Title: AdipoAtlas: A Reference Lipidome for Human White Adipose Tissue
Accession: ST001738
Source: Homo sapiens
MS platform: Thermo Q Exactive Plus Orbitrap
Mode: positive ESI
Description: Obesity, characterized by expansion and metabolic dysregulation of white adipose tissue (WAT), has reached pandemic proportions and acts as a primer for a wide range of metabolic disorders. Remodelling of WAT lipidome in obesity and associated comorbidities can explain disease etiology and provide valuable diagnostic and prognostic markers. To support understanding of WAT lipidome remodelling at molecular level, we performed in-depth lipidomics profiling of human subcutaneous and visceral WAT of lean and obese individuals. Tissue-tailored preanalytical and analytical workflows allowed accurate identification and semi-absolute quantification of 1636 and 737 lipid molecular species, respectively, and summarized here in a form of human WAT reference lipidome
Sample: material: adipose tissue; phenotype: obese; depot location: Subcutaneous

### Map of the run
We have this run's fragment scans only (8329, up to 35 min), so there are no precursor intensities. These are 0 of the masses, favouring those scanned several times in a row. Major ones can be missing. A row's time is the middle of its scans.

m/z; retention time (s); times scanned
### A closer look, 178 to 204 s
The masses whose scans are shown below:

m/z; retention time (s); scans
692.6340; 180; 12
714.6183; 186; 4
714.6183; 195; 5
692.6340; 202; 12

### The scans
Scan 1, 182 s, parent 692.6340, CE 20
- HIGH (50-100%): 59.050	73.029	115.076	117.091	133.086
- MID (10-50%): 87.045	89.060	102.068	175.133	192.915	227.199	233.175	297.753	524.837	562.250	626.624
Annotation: Best ion formula, uncertain: C47H82NO2+. (p = 0.56).
Assigned peaks:
- 626.624 C43H80NO+
- 227.199 C14H27O2+
- 117.091 C6H13O2+
- 115.076 C6H11O2+
- 87.045 C4H7O2+
- 73.029 C3H5O2+
- 59.050 C3H7O+

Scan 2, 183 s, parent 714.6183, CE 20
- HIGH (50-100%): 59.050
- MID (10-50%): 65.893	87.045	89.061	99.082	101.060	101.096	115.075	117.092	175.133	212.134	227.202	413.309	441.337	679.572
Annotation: Best ion formula, uncertain: C47H81NNaO2+. Another ion of the same compound would help confirm this. (p = 0.67).
Assigned peaks:
- 227.202 C14H27O2+
- 117.092 C6H13O2+
- 115.075 C6H11O2+
- 101.096 C6H13O+
- 101.060 C5H9O2+
- 99.082 C6H11O+
- 87.045 C4H7O2+
- 59.050 C3H7O+

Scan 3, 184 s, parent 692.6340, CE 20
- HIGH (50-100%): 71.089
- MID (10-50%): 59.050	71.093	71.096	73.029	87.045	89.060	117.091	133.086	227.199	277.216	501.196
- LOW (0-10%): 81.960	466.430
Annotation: Best ion formula, uncertain: C47H82NO2+. This scan alone may not settle the call. Some main peaks are unassigned, so the spectrum may be mixed.

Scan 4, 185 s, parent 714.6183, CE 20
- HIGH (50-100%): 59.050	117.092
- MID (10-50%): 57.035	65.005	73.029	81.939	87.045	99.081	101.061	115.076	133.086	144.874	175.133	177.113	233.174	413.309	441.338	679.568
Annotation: Best ion formula, uncertain: C47H81NNaO2+. Another ion of the same compound would help confirm this. (p = 0.65).
Assigned peaks:
- 117.092 C6H13O2+
- 115.076 C6H11O2+
- 101.061 C5H9O2+
- 99.081 C6H11O+
- 87.045 C4H7O2+
- 73.029 C3H5O2+
- 59.050 C3H7O+
- 57.035 C3H5O+

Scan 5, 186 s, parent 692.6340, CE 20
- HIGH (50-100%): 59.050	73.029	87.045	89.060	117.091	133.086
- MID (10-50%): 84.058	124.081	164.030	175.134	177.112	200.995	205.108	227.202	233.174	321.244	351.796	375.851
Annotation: Best ion formula, uncertain: C47H82NO2+. This scan alone may not settle the call. (p = 0.69).
Assigned peaks:
- 227.202 C14H27O2+
- 117.091 C6H13O2+
- 87.045 C4H7O2+
- 73.029 C3H5O2+
- 59.050 C3H7O+

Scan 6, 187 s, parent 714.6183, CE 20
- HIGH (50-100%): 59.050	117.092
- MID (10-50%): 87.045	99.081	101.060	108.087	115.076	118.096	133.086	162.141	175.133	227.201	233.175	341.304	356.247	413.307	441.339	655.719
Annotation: Best ion formula, uncertain: C47H81NNaO2+. Another ion of the same compound would help confirm this. (p = 0.68).
Assigned peaks:
- 227.201 C14H27O2+
- 117.092 C6H13O2+
- 115.076 C6H11O2+
- 101.060 C5H9O2+
- 99.081 C6H11O+
- 87.045 C4H7O2+
- 59.050 C3H7O+

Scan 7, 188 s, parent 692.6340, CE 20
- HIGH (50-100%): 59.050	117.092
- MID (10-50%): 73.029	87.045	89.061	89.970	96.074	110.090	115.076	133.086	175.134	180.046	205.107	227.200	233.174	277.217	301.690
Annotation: Best ion formula, uncertain: C47H82NO2+. (p = 0.71).
Assigned peaks:
- 277.217 C18H29O2+
- 227.200 C14H27O2+
- 117.092 C6H13O2+
- 115.076 C6H11O2+
- 87.045 C4H7O2+
- 73.029 C3H5O2+
- 59.050 C3H7O+

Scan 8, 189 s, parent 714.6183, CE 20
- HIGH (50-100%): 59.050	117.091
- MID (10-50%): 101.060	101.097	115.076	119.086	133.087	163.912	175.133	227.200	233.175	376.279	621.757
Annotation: Best ion formula, uncertain: C47H81NNaO2+. Another ion of the same compound would help confirm this. (p = 0.68).
Assigned peaks:
- 227.200 C14H27O2+
- 119.086 C9H11+
- 117.091 C6H13O2+
- 115.076 C6H11O2+
- 101.097 C6H13O+
- 101.060 C5H9O2+
- 59.050 C3H7O+

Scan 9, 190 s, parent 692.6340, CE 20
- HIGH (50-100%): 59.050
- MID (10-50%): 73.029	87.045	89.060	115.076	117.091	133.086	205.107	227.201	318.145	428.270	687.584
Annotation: Best ion formula, uncertain: C47H82NO2+. This scan alone may not settle the call. (p = 0.69).
Assigned peaks:
- 227.201 C14H27O2+
- 117.091 C6H13O2+
- 115.076 C6H11O2+
- 87.045 C4H7O2+
- 73.029 C3H5O2+
- 59.050 C3H7O+

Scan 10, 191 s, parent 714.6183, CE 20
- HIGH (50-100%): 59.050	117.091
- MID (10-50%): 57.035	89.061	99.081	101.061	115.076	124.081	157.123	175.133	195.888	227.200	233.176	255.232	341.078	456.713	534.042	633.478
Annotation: Best ion formula, uncertain: C47H81NNaO2+. Another ion of the same compound would help confirm this. (p = 0.67).
Assigned peaks:
- 255.232 C16H31O2+
- 227.200 C14H27O2+
- 117.091 C6H13O2+
- 115.076 C6H11O2+
- 101.061 C5H9O2+
- 99.081 C6H11O+
- 59.050 C3H7O+
- 57.035 C3H5O+

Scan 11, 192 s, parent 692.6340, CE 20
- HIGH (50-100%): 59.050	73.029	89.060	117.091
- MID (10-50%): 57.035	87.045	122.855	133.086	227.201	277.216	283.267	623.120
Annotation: Best ion formula, uncertain: C47H82NO2+. This scan alone may not settle the call. (p = 0.69).
Assigned peaks:
- 277.216 C18H29O2+
- 227.201 C14H27O2+
- 117.091 C6H13O2+
- 87.045 C4H7O2+
- 73.029 C3H5O2+
- 59.050 C3H7O+
- 57.035 C3H5O+

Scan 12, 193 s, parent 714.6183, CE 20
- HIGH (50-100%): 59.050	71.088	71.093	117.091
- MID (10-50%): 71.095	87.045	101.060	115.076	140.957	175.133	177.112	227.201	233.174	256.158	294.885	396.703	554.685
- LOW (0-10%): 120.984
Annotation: Best ion formula, uncertain: C47H81NNaO2+. Another ion of the same compound would help confirm this. (p = 0.66).
Assigned peaks:
- 227.201 C14H27O2+
- 117.091 C6H13O2+
- 115.076 C6H11O2+
- 101.060 C5H9O2+
- 87.045 C4H7O2+
- 59.050 C3H7O+

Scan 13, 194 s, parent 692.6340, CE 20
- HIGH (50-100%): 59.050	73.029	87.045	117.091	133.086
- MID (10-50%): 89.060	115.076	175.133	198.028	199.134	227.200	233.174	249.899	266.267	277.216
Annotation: Best ion formula, uncertain: C47H82NO2+. (p = 0.56).
Candidates for C47H78O2 [M+NH4]+, with the chance of each:
- CCCCCC=CCC=CCC=CCCCCC(=O)OC1CCC2(C)C(=CCC3C2CCC2(C)C(C(C)CCC(CC)C(C)C)CCC32)C1 (6%)
- CCCCCC=CCC=CCC=CCC=CCCCC(=O)OC1CCC2(C)C(CCC3C2CCC2(C)C(C(C)CCCC(C)C)CCC32)C1 (5%)
- not listed (89%)
Assigned peaks:
- 277.216 C18H29O2+
- 227.200 C14H27O2+
- 117.091 C6H13O2+
- 115.076 C6H11O2+
- 87.045 C4H7O2+
- 73.029 C3H5O2+
- 59.050 C3H7O+

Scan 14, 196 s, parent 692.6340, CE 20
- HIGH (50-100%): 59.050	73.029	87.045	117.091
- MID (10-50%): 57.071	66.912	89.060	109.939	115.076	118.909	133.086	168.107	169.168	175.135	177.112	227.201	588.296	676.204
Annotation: Best ion formula, uncertain: C47H82NO2+. (p = 0.56).
Assigned peaks:
- 227.201 C14H27O2+
- 117.091 C6H13O2+
- 115.076 C6H11O2+
- 87.045 C4H7O2+
- 73.029 C3H5O2+
- 59.050 C3H7O+
- 57.071 C4H9+

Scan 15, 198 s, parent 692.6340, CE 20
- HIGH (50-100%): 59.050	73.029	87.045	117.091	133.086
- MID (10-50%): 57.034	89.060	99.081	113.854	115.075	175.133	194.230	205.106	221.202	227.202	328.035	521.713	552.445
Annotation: Best ion formula, uncertain: C47H82NO2+. (p = 0.56).
Candidates for C47H78O2 [M+NH4]+, with the chance of each:
- CCCCCC=CCC=CCC=CCCCCC(=O)OC1CCC2(C)C(=CCC3C2CCC2(C)C(C(C)CCC(CC)C(C)C)CCC32)C1 (6%)
- CCCCCC=CCC=CCC=CCC=CCCCC(=O)OC1CCC2(C)C(CCC3C2CCC2(C)C(C(C)CCCC(C)C)CCC32)C1 (5%)
- not listed (89%)
Assigned peaks:
- 227.202 C14H27O2+
- 117.091 C6H13O2+
- 115.075 C6H11O2+
- 99.081 C6H11O+
- 87.045 C4H7O2+
- 73.029 C3H5O2+
- 59.050 C3H7O+
- 57.034 C3H5O+

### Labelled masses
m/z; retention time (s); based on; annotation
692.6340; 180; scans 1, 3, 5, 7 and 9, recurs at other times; tentatively C47H82NO2+ (perhaps background, or a peak's tail)
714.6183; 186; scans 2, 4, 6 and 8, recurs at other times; tentatively C47H81NNaO2+ (perhaps background, or a peak's tail)
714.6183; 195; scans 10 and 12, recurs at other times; tentatively C47H81NNaO2+ (perhaps background, or a peak's tail)
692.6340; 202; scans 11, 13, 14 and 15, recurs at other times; tentatively C47H82NO2+ (perhaps background, or a peak's tail)